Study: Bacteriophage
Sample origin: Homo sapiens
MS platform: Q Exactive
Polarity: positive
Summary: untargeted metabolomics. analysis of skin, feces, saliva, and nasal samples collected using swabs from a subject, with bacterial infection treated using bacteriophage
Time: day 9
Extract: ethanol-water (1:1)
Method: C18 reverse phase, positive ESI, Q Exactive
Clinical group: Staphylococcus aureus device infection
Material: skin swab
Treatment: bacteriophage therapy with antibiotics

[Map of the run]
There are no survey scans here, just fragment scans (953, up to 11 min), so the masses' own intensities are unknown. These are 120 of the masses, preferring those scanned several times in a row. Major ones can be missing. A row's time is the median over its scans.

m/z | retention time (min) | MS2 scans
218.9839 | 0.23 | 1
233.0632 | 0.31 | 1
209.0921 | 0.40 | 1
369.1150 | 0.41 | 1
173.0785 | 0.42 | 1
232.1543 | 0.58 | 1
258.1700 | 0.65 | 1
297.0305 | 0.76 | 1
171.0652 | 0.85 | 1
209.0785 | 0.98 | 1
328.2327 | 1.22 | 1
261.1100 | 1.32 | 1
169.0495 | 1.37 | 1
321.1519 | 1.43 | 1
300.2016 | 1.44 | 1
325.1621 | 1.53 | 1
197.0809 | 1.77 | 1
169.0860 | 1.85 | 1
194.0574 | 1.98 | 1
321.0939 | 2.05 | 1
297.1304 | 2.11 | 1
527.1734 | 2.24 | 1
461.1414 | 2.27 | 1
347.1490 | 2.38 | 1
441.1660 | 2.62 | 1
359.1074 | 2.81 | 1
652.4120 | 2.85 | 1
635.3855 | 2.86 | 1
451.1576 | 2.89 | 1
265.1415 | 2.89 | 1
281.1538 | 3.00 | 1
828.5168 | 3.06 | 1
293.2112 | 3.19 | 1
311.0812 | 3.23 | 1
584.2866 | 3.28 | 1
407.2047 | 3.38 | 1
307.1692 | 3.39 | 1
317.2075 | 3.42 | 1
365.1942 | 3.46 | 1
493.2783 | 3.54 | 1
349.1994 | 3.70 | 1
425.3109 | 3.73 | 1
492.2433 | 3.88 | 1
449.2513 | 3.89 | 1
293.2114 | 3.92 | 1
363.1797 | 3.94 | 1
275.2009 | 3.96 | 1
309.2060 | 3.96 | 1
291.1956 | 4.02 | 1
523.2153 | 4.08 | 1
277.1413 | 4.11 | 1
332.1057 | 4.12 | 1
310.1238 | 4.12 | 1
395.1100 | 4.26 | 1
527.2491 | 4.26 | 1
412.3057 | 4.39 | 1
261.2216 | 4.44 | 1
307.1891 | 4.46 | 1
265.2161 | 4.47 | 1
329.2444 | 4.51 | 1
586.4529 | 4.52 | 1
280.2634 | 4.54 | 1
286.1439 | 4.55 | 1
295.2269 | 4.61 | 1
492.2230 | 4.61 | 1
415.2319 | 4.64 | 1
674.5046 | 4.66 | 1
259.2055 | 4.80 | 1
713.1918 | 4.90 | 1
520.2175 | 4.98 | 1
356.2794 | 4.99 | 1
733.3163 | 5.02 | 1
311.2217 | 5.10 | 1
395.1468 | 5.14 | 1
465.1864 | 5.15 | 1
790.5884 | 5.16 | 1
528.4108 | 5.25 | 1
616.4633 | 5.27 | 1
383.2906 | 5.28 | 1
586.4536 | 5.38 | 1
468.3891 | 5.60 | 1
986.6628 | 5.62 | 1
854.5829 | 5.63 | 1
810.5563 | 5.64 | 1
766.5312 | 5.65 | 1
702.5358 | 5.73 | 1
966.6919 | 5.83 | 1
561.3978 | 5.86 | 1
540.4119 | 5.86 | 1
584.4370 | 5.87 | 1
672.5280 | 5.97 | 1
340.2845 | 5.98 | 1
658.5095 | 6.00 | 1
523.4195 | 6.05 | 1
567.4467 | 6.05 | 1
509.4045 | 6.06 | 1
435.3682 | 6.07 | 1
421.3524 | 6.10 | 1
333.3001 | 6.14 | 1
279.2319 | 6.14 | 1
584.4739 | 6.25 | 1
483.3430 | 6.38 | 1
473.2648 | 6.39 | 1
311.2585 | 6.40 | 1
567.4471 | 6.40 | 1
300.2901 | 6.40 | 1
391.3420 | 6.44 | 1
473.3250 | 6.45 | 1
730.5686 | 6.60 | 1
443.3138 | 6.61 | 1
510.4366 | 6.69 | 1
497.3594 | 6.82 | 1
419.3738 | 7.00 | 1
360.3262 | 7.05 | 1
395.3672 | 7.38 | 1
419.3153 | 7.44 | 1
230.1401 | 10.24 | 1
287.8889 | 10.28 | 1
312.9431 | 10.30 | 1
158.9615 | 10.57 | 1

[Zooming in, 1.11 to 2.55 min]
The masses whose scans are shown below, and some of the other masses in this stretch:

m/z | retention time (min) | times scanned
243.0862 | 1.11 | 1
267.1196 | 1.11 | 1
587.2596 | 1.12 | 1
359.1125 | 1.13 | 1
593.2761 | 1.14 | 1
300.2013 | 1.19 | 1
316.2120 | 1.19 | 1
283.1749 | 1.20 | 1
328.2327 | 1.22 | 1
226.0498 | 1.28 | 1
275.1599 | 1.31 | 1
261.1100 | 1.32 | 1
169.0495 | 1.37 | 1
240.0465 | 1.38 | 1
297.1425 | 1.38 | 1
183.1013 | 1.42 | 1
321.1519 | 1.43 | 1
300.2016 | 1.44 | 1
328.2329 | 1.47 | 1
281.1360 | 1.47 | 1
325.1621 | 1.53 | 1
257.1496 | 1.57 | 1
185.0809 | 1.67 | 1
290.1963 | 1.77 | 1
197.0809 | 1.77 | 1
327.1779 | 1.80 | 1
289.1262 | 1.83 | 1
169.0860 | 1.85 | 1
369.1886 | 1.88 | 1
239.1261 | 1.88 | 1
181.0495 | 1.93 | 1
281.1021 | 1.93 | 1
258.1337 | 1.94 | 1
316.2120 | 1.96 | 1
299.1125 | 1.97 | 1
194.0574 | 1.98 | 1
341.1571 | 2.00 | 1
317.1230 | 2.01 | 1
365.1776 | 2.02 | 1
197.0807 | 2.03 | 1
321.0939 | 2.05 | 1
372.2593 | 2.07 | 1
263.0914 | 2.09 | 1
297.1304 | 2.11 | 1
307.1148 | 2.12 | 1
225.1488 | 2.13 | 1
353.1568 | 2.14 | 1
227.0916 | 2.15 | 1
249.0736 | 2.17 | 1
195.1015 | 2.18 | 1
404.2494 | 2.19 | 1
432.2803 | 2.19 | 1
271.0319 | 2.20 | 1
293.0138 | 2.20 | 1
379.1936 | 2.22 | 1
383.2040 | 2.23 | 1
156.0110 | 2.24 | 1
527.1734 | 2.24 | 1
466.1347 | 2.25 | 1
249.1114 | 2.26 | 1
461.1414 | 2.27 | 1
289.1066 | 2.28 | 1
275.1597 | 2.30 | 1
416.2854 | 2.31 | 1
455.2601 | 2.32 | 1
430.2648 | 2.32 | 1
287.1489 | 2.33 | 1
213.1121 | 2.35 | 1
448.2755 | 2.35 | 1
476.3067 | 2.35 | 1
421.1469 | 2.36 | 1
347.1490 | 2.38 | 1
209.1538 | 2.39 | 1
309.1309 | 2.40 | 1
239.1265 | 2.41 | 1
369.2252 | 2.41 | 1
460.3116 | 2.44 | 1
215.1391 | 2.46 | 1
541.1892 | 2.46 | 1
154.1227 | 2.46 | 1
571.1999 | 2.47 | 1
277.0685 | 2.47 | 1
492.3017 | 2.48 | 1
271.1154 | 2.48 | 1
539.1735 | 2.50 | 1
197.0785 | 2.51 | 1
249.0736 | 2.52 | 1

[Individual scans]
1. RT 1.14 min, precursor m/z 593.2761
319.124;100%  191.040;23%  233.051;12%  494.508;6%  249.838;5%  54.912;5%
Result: Formula: undetermined. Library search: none.

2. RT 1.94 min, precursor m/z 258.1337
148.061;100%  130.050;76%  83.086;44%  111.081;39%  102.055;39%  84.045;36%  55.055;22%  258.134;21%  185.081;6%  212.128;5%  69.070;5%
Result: Ion formula C12H20NO5+; adduct and structure open. Estimated probability 1.00.
Possible structures for C12H19NO5 [M+H]+ (probability): 2-[[(E)-hept-2-enoyl]amino]pentanedioic acid, CCCCC=CC(=O)NC(CCC(=O)O)C(=O)O 0.22; something else 0.78
Peak formulas, by exact mass: m/z 258.134 C12H20NO5+ (precursor); m/z 212.128 C11H18NO3+ (CH2O2 lost); m/z 185.081 C9H13O4+ (C3H7NO lost); m/z 148.061 C5H10NO4+ (C7H10O lost); m/z 130.050 C5H8NO3+ (C7H12O2 lost); m/z 111.081 C7H11O+ (C5H9NO4 lost); m/z 102.055 C4H8NO2+ (C8H12O3 lost); m/z 84.045 C4H6NO+ (C8H14O4 lost); m/z 83.086 C6H11+ (C6H9NO5 lost); m/z 69.070 C5H9+ (C7H11NO5 lost); m/z 55.055 C4H7+

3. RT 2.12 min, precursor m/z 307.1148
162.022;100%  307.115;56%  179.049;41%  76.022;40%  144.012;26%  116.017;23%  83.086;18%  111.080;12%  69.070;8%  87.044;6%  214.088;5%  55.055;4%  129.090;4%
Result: Ion formula probably C14H20NaO6+. A better scan would help confirm this. Some main peaks are unassigned, so the spectrum may be mixed.

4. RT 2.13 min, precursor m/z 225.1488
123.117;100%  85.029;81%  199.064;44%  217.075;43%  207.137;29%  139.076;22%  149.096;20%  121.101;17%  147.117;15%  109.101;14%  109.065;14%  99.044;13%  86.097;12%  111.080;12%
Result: Losses from the precursor: H2O to 207.137. Small ions: 149.096 C10H13O+, 147.117 C11H15+, 123.117 C9H15+, 121.101 C9H13+, 111.080 C7H11O+, 109.101 C8H13+, 109.065 C7H9O+, 99.044 C5H7O2+, 86.097 C5H12N+, 85.029 C4H5O2+. Formula: undetermined. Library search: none.

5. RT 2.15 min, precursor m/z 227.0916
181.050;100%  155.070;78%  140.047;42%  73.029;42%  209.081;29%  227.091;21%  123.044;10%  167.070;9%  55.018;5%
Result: Likely COc1cc(C(=O)CCO)cc(OC)c1O (C11H14O5, [M+H]+). Estimated probability 0.73. Class: Organooxygen compounds.
Possible structures for C11H14O5 [M+H]+ (probability): COc1cc(C(=O)CCO)cc(OC)c1O 0.73; something else 0.27
Peak formulas, by exact mass: m/z 227.091 C11H15O5+ (precursor); m/z 209.081 C11H13O4+ (H2O lost); m/z 181.050 C9H9O4+ (C2H6O lost); m/z 167.070 C9H11O3+ (C2H4O2 lost); m/z 155.070 C8H11O3+ from *c1cc(OC)c(O)c(OC)c1; m/z 140.047 C7H8O3+•; m/z 123.044 C7H7O2+ (C4H8O3 lost); m/z 73.029 C3H5O2+ (C8H10O3 lost); m/z 55.018 C3H3O+ (C8H12O4 lost)

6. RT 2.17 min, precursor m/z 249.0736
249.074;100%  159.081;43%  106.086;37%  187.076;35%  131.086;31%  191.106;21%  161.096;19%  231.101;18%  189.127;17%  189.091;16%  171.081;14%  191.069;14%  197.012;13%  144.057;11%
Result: Appears at about the same time as scan 5, and the two masses fit one molecule, C11H14O5, as [M+H]+ there and [M+Na]+ here. So this ion is probably C11H14NaO5+.

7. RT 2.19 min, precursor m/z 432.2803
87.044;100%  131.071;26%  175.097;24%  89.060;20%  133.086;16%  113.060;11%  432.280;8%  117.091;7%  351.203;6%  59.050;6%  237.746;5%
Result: Likely Nonaethylene glycol, OCCOCCOCCOCCOCCOCCOCCOCCOCCO (C18H38O10, [M+NH4]+). Estimated probability 0.78. Class: Organooxygen compounds.
Possible structures for C18H38O10 [M+NH4]+ (probability): Nonaethylene glycol, OCCOCCOCCOCCOCCOCCOCCOCCOCCO 0.78; something else 0.22
Peak formulas, by exact mass: m/z 432.280 C18H42NO10+ (precursor); m/z 351.203 C16H31O8+; m/z 175.097 C8H15O4+; m/z 133.086 C6H13O3+ from *CCOCCOCCO; m/z 131.071 C6H11O3+; m/z 117.091 C6H13O2+; m/z 113.060 C6H9O2+; m/z 89.060 C4H9O2+ from *CCOCCO; m/z 87.044 C4H7O2+; m/z 59.050 C3H7O+

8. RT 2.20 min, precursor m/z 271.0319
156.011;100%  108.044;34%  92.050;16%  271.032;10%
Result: Level 2: sulfamethizole | C9H10N4O2S2 | [M+H]+ | Cc1nnc(NS(=O)(=O)c2ccc(N)cc2)s1. Compound class: Benzene and substituted derivatives.
Peak formulas, by exact mass: m/z 271.032 C9H11N4O2S2+ (precursor); m/z 156.011 C6H6NO2S+ from *S(=O)(=O)c1ccc(N)cc1; m/z 108.044 C6H6NO+ (C3H5N3OS2 lost); m/z 92.050 C6H6N+ from *c1ccc(N)cc1

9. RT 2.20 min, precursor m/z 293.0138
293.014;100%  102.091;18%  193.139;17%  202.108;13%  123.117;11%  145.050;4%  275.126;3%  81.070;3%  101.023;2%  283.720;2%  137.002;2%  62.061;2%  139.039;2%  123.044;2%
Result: Comes out with scan 8, and the two masses fit one molecule, C9H10N4O2S2, as [M+H]+ there and [M+Na]+ here. So this ion is probably C9H10N4NaO2S2+.

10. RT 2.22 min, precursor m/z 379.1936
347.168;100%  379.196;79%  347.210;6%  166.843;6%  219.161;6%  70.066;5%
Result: Losses from the precursor: CH4O to 347.168. Small ions: 70.066 C4H8N+. Formula: undetermined. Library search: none.

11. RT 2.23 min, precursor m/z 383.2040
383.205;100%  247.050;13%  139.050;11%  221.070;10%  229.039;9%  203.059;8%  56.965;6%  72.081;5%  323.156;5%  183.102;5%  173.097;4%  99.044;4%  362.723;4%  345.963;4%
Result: Ion formula probably C18H32NaO7+. A better scan would help confirm this.

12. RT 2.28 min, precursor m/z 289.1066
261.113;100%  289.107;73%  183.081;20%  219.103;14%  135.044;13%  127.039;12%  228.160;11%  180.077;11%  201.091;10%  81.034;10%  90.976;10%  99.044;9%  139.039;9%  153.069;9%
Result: Ion formula probably C16H17O5+. Estimated probability 0.63.
Peak formulas, by exact mass: m/z 289.107 C16H17O5+ (precursor); m/z 261.113 C15H17O4+ (CO lost); m/z 201.091 C13H13O2+ (C3H4O3 lost); m/z 183.081 C13H11O+ (C3H6O4 lost); m/z 180.077 C10H12O3+•; m/z 153.069 C12H9+ (C4H8O5 lost); m/z 139.039 C7H7O3+ (C9H10O2 lost); m/z 135.044 C8H7O2+ (C8H10O3 lost); m/z 127.039 C6H7O3+ (C10H10O2 lost); m/z 99.044 C5H7O2+ (C11H10O3 lost); m/z 81.034 C5H5O+

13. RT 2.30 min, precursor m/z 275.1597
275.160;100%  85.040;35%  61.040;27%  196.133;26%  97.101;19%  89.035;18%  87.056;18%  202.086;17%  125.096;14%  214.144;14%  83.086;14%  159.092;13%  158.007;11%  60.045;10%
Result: Ion formula probably C12H23N2O5+. Estimated probability 0.54.
Peak formulas, by exact mass: m/z 275.160 C12H23N2O5+ (precursor); m/z 214.144 C11H20NO3+ (CH3NO2 lost); m/z 196.133 C11H18NO2+ (CH5NO3 lost); m/z 159.092 C10H11N2+; m/z 125.096 C8H13O+ (C4H10N2O4 lost); m/z 97.101 C7H13+ (C5H10N2O5 lost); m/z 89.035 C2H5N2O2+ (C10H18O3 lost); m/z 87.056 C3H7N2O+ (C9H16O4 lost); m/z 85.040 C3H5N2O+ (C9H18O4 lost); m/z 83.086 C6H11+ (C6H12N2O5 lost); m/z 60.045 C2H6NO+

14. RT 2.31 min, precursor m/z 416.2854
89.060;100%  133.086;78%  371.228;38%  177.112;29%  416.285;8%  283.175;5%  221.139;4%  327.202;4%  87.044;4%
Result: C18H42NO9+; most likely C18H38O9 as [M+NH4]+. No structure assigned. Estimated probability 0.84. Class: Organooxygen compounds.
Possible structures for C18H38O9 [M+NH4]+ (probability): 3,6,9,12,15,18,21,24-octaoxahexacosan-1-ol, CCOCCOCCOCCOCCOCCOCCOCCOCCO 0.41; something else 0.59
Peak formulas, by exact mass: m/z 416.285 C18H42NO9+ (precursor); m/z 371.228 C16H35O9+ (C2H7N lost); m/z 327.202 C14H31O8+ (C4H11NO lost); m/z 283.175 C12H27O7+ (C6H15NO2 lost); m/z 221.139 C10H21O5+; m/z 177.112 C8H17O4+; m/z 133.086 C6H13O3+; m/z 89.060 C4H9O2+; m/z 87.044 C4H7O2+

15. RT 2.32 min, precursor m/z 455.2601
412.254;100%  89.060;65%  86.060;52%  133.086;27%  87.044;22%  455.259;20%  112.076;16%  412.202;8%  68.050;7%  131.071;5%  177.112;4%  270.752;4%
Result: Losses from the precursor: HNCO to 412.254. Small ions: 133.086 C6H13O3+, 131.071 C6H11O3+, 112.076 C6H10NO+, 89.060 C4H9O2+, 87.044 C4H7O2+, 86.060 C4H8NO+, 68.050 C4H6N+. Candidate ion formulas, none certain: C19H39N2O10+ 0.43. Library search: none.

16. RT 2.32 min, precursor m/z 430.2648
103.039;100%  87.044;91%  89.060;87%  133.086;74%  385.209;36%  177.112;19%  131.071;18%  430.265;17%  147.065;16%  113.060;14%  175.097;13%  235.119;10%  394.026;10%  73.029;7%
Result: [M+NH4]+ of C18H36O10; best candidate, uncertain: CCOC(=O)COCCOCCOCCOCCOCCOCCOCCO. Estimated probability 0.68.
Possible structures for C18H36O10 [M+NH4]+ (probability): CCOC(=O)COCCOCCOCCOCCOCCOCCOCCO 0.68; COC(=O)CCOCCOCCOCCOCCOCCOCCOCCO 0.05; something else 0.27
Peak formulas, by exact mass: m/z 430.265 C18H40NO10+ (precursor); m/z 235.119 C10H19O6+; m/z 177.112 C8H17O4+; m/z 175.097 C8H15O4+; m/z 147.065 C6H11O4+; m/z 133.086 C6H13O3+; m/z 131.071 C6H11O3+; m/z 113.060 C6H9O2+; m/z 103.039 C4H7O3+; m/z 89.060 C4H9O2+; m/z 87.044 C4H7O2+; m/z 73.029 C3H5O2+

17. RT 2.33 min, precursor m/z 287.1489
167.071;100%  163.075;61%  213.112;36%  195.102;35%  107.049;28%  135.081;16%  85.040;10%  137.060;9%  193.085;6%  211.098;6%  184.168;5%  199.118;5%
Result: [M+H]+ of C14H22O6; best candidate, uncertain: COc1cc(CCCO)cc(OC)c1OC(CO)CO. Estimated probability 0.67. Class: Benzene and substituted derivatives.
Possible structures for C14H22O6 [M+H]+ (probability): COc1cc(CCCO)cc(OC)c1OC(CO)CO 0.67; something else 0.33
Peak formulas, by exact mass: m/z 213.112 C11H17O4+ (C3H6O2 lost); m/z 195.102 C11H15O3+ (C3H8O3 lost); m/z 193.085 C11H13O3+; m/z 167.071 C9H11O3+ (C5H12O3 lost); m/z 137.060 C8H9O2+ (C6H14O4 lost); m/z 135.081 C9H11O+ (C5H12O5 lost); m/z 107.049 C7H7O+ (C7H16O5 lost)

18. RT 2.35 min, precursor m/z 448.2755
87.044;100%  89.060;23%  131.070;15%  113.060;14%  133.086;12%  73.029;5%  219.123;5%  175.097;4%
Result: Ion formula probably C18H42NO11+. Estimated probability 0.66.
Peak formulas, by exact mass: m/z 219.123 C10H19O5+; m/z 175.097 C8H15O4+; m/z 133.086 C6H13O3+; m/z 131.070 C6H11O3+; m/z 113.060 C6H9O2+; m/z 89.060 C4H9O2+; m/z 87.044 C4H7O2+; m/z 73.029 C3H5O2+

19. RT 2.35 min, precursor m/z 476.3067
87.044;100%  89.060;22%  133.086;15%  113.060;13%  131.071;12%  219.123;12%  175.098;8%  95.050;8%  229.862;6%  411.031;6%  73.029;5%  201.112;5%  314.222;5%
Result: Likely decaethylene glycol, OCCOCCOCCOCCOCCOCCOCCOCCOCCOCCO (C20H42O11, [M+NH4]+). Estimated probability 0.72. Class: Organooxygen compounds.
Possible structures for C20H42O11 [M+NH4]+ (probability): decaethylene glycol, OCCOCCOCCOCCOCCOCCOCCOCCOCCOCCO 0.72; COC(COCCOCCOCCOCCOCCOCCOCCOCCO)OC 0.03; something else 0.25
Peak formulas, by exact mass: m/z 219.123 C10H19O5+; m/z 201.112 C10H17O4+; m/z 175.098 C8H15O4+; m/z 133.086 C6H13O3+ from *CCOCCOCCO; m/z 131.071 C6H11O3+; m/z 113.060 C6H9O2+; m/z 95.050 C6H7O+; m/z 89.060 C4H9O2+ from *CCOCCO; m/z 87.044 C4H7O2+; m/z 73.029 C3H5O2+

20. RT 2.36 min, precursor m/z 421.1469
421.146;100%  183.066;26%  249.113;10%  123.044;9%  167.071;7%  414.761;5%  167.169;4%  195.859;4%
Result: Ion formula probably C19H26NaO9+. A better scan would help confirm this. Estimated probability 0.69.
Peak formulas, by exact mass: m/z 421.146 C19H26NaO9+ (precursor); m/z 249.113 C14H17O4+ (C5H9NaO5 lost); m/z 183.066 C9H11O4+; m/z 167.071 C9H11O3+; m/z 123.044 C7H7O2+

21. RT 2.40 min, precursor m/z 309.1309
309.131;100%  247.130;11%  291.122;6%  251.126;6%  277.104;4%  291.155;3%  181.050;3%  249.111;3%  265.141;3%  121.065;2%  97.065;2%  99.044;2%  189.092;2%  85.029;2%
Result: Comes out with scan 17, and together they fit one molecule, C14H22O6, as [M+H]+ there and [M+Na]+ here. So this ion is probably C14H22NaO6+.
Peak formulas, by exact mass: m/z 309.131 C14H22NaO6+ (precursor); m/z 291.122 C14H20NaO5+ (H2O lost); m/z 277.104 C13H18NaO5+ (CH4O lost); m/z 265.141 C13H22NaO4+ (CO2 lost); m/z 251.126 C12H20NaO4+ (C2H2O2 lost); m/z 249.111 C12H18NaO4+ (C2H4O2 lost); m/z 247.130 C13H20NaO3+ (CH2O3 lost); m/z 189.092 C12H13O2+; m/z 181.050 C9H9O4+; m/z 121.065 C8H9O+ (C6H13NaO5 lost); m/z 99.044 C5H7O2+; m/z 97.065 C6H9O+; m/z 85.029 C4H5O2+

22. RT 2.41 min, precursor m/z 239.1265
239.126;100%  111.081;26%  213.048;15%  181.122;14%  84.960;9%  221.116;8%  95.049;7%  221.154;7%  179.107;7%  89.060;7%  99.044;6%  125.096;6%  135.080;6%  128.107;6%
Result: Losses from the precursor: H2O to 221.116. Small ions: 135.080 C9H11O+, 128.107 C7H14NO+, 125.096 C8H13O+, 111.081 C7H11O+, 95.049 C6H7O+, 89.060 C4H9O2+. Formula: undetermined. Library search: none.

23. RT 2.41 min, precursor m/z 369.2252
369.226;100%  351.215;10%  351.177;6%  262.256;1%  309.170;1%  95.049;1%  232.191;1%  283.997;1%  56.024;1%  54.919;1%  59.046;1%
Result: C18H34NaO6+; most likely C18H34O6 as [M+Na]+. No structure assigned. Estimated probability 0.77.
Peak formulas, by exact mass: m/z 369.226 C18H34NaO6+ (precursor); m/z 351.215 C18H32NaO5+ (H2O lost); m/z 95.049 C6H7O+

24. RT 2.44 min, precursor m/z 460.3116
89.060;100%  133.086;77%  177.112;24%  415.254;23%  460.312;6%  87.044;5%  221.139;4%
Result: [M+NH4]+ of C20H42O10; best candidate, uncertain: PEG-10EO, CCOCCOCCOCCOCCOCCOCCOCCOCCOCCO. Estimated probability 0.55. Class: Organooxygen compounds.
Possible structures for C20H42O10 [M+NH4]+ (probability): PEG-10EO, CCOCCOCCOCCOCCOCCOCCOCCOCCOCCO 0.55; something else 0.45
Peak formulas, by exact mass: m/z 460.312 C20H46NO10+ (precursor); m/z 415.254 C18H39O10+ (C2H7N lost); m/z 221.139 C10H21O5+; m/z 177.112 C8H17O4+; m/z 133.086 C6H13O3+; m/z 89.060 C4H9O2+; m/z 87.044 C4H7O2+

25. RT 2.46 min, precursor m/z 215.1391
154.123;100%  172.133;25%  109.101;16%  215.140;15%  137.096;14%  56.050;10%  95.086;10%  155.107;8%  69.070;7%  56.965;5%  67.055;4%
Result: Likely Dethiobiotin, CC1NC(=O)NC1CCCCCC(=O)O (C10H18N2O3, [M+H]+). Estimated probability 0.76.
Possible structures for C10H18N2O3 [M+H]+ (probability): Dethiobiotin, CC1NC(=O)NC1CCCCCC(=O)O 0.76; something else 0.24
Peak formulas, by exact mass: m/z 215.140 C10H19N2O3+ (precursor); m/z 172.133 C9H18NO2+ (HNCO lost); m/z 155.107 C9H15O2+ (CH4N2O lost); m/z 154.123 C9H16NO+ (CH3NO2 lost); m/z 137.096 C9H13O+ (CH6N2O2 lost); m/z 109.101 C8H13+ (C2H6N2O3 lost); m/z 95.086 C7H11+ (C3H8N2O3 lost); m/z 69.070 C5H9+ (C5H10N2O3 lost); m/z 67.055 C5H7+ (C5H12N2O3 lost); m/z 56.050 C3H6N+ (C7H13NO3 lost)

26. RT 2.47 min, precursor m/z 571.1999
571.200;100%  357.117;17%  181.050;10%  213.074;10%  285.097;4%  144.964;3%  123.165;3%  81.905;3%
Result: Ion formula probably C24H36NaO14+. Estimated probability 0.65.
Peak formulas, by exact mass: m/z 571.200 C24H36NaO14+ (precursor); m/z 357.117 C14H22NaO9+; m/z 285.097 C13H17O7+; m/z 213.074 C8H14NaO5+; m/z 181.050 C9H9O4+

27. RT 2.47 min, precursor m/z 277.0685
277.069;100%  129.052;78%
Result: [M+Na]+ of C12H14O6; best candidate, uncertain: 2-[2-(2-hydroxyethoxy)ethoxycarbonyl]benzoic acid, O=C(O)c1ccccc1C(=O)OCCOCCO. Estimated probability 0.56.
Possible structures for C12H14O6 [M+Na]+ (probability): 2-[2-(2-hydroxyethoxy)ethoxycarbonyl]benzoic acid, O=C(O)c1ccccc1C(=O)OCCOCCO 0.56; something else 0.44
Peak formulas, by exact mass: m/z 277.069 C12H14NaO6+ (precursor); m/z 129.052 C4H10NaO3+ (C8H4O3 lost)

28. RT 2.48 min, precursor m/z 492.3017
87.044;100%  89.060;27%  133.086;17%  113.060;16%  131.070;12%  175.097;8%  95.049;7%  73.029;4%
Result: Tentatively OCCOCCOCCOCCOCCOOCCOCCOCCOCCOCCO or a related isomer (C20H42O12, [M+NH4]+). Estimated probability 0.52. Class: Organooxygen compounds.
Possible structures for C20H42O12 [M+NH4]+ (probability): OCCOCCOCCOCCOCCOOCCOCCOCCOCCOCCO 0.20; something else 0.80
Peak formulas, by exact mass: m/z 175.097 C8H15O4+; m/z 133.086 C6H13O3+; m/z 131.070 C6H11O3+; m/z 113.060 C6H9O2+; m/z 95.049 C6H7O+; m/z 89.060 C4H9O2+; m/z 87.044 C4H7O2+; m/z 73.029 C3H5O2+

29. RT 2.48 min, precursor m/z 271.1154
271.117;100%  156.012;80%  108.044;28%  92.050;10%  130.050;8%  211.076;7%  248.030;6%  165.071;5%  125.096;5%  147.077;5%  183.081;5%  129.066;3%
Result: Ion formula probably C11H20NaO6+. The call may need more than this one scan. Some main peaks are unassigned, so the spectrum may be mixed.

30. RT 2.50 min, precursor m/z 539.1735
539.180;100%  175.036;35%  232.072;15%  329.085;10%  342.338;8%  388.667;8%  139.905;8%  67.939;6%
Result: Candidate ion formulas, none certain: C23H32NaO13+ 0.31. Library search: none.

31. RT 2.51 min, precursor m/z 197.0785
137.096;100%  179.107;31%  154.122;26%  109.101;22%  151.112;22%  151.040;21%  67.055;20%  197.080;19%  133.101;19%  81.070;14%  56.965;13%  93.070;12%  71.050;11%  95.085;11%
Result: Ion formula probably C8H14NaO4+. Some main peaks are unassigned, so the spectrum may be mixed.

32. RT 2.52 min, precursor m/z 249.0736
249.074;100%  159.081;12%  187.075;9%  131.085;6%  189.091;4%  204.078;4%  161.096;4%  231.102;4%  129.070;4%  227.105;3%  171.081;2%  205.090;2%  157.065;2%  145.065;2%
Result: Ion formula probably C11H14NaO5+. Another ion of the same compound would help confirm this.

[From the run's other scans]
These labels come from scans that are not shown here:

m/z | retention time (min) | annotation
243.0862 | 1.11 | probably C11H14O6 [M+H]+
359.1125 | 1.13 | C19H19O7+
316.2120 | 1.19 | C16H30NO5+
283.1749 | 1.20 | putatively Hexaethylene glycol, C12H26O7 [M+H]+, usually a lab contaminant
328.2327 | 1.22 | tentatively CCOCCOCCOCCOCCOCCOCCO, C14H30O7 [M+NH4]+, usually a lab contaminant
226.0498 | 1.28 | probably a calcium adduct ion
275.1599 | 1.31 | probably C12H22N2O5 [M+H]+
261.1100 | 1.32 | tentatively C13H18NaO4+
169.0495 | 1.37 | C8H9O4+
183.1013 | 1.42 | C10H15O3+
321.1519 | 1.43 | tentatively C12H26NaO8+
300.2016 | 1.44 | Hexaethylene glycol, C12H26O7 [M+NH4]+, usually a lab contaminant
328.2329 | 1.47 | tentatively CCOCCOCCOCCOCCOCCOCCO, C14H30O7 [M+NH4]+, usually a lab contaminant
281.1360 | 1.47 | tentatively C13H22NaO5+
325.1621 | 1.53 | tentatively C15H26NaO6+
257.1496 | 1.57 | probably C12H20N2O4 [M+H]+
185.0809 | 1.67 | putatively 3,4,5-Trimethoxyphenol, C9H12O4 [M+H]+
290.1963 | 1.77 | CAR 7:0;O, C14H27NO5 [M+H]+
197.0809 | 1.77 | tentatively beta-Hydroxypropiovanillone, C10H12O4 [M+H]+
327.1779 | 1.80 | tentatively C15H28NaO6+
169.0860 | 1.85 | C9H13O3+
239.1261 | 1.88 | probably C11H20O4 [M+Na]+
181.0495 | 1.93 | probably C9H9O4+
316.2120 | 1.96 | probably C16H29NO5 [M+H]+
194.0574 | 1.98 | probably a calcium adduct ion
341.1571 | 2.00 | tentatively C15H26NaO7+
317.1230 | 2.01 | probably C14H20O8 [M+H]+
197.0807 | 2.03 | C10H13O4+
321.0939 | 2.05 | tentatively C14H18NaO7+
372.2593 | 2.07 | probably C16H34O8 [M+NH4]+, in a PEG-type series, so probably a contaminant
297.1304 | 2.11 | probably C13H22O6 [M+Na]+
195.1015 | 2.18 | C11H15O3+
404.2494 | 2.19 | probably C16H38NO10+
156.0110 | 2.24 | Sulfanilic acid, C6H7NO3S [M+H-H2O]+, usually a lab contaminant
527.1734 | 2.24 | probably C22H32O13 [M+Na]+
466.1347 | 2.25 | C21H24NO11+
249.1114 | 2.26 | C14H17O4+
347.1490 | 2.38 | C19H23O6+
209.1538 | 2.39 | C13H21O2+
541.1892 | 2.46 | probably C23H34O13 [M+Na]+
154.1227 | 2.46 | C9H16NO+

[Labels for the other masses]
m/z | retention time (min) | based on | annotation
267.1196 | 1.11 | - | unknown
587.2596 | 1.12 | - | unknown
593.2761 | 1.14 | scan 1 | unknown
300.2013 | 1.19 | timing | probably [M+NH4]+ of the molecule that gives 283.1749 (putatively Hexaethylene glycol), usually a lab contaminant
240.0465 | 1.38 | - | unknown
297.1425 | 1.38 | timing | probably [M+Na]+ of the molecule that gives 275.1599 (C12H22N2O5)
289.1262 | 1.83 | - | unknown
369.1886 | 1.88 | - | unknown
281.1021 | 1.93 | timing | probably [M+H-2H2O]+ of the molecule that gives 317.1230 (C14H20O8)
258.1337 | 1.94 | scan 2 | C12H20NO5+
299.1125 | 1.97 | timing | probably [M+H-H2O]+ of the molecule that gives 317.1230 (C14H20O8)
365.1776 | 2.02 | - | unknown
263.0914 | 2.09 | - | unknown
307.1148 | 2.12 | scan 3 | tentatively C14H20NaO6+ (the spectrum may be mixed)
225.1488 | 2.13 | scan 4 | unknown
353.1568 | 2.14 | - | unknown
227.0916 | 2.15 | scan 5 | likely COc1cc(C(=O)CCO)cc(OC)c1O, C11H14O5 [M+H]+
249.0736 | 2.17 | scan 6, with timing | probably [M+Na]+ of the molecule that gives 227.0916 (likely COc1cc(C(=O)CCO)cc(OC)c1O)
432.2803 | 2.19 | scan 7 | likely Nonaethylene glycol, C18H38O10 [M+NH4]+, usually a lab contaminant
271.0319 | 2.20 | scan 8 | putatively sulfamethizole, C9H10N4O2S2 [M+H]+, often an added standard
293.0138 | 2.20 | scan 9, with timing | probably [M+Na]+ of the molecule that gives 271.0319 (putatively sulfamethizole), often an added standard
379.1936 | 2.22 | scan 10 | unknown
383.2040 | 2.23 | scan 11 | tentatively C18H32NaO7+
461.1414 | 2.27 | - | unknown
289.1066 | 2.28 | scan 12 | tentatively C16H17O5+
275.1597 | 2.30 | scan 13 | tentatively C12H23N2O5+
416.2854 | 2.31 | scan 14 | probably C18H38O9 [M+NH4]+, in a PEG-type series, so probably a contaminant
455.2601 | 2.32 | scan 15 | unknown
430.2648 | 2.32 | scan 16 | tentatively CCOC(=O)COCCOCCOCCOCCOCCOCCOCCO, C18H36O10 [M+NH4]+, usually a lab contaminant
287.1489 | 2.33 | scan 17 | tentatively COc1cc(CCCO)cc(OC)c1OC(CO)CO, C14H22O6 [M+H]+
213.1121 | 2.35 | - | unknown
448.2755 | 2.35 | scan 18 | tentatively C18H42NO11+
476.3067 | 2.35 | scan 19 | likely decaethylene glycol, C20H42O11 [M+NH4]+, usually a lab contaminant
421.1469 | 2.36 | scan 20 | tentatively C19H26NaO9+
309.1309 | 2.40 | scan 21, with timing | probably [M+Na]+ of the molecule that gives 287.1489 (tentatively COc1cc(CCCO)cc(OC)c1OC(CO)CO)
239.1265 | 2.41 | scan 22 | unknown
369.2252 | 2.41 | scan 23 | probably C18H34O6 [M+Na]+
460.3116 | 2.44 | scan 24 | tentatively PEG-10EO, C20H42O10 [M+NH4]+, usually a lab contaminant
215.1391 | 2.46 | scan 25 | likely Dethiobiotin, C10H18N2O3 [M+H]+
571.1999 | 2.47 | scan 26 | tentatively C24H36NaO14+
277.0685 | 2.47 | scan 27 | tentatively 2-[2-(2-hydroxyethoxy)ethoxycarbonyl]benzoic acid, C12H14O6 [M+Na]+, usually a lab contaminant
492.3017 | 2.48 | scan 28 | tentatively OCCOCCOCCOCCOCCOOCCOCCOCCOCCOCCO or an isomer, C20H42O12 [M+NH4]+, usually a lab contaminant
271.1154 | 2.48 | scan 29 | tentatively C11H20NaO6+ (the spectrum may be mixed)
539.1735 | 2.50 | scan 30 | unknown
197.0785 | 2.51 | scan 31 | tentatively C8H14NaO4+ (the spectrum may be mixed)
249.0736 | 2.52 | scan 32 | tentatively C11H14NaO5+

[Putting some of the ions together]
- At 1.20 min, 2 masses probably come from one molecule, putatively Hexaethylene glycol (C12H26O7), usually a lab contaminant: 283.1749 [M+H]+ and 300.2013 [M+NH4]+.
- At 1.31 min, 2 masses probably come from one molecule, C12H22N2O5: 275.1599 [M+H]+ and 297.1425 [M+Na]+.
- At 2.01 min, 3 masses probably come from one molecule, C14H20O8: 317.1230 [M+H]+, 299.1125 [M+H-H2O]+ and 281.1021 [M+H-2H2O]+.
- At 2.15 min, 2 masses probably come from one molecule, likely COc1cc(C(=O)CCO)cc(OC)c1O (C11H14O5): 227.0916 [M+H]+ and 249.0736 [M+Na]+.
- At 2.20 min, 2 masses probably come from one molecule, putatively sulfamethizole (C9H10N4O2S2), often an added standard: 271.0319 [M+H]+ and 293.0138 [M+Na]+.
- At 2.33 min, 2 masses probably come from one molecule, tentatively COc1cc(CCCO)cc(OC)c1OC(CO)CO (C14H22O6): 287.1489 [M+H]+ and 309.1309 [M+Na]+.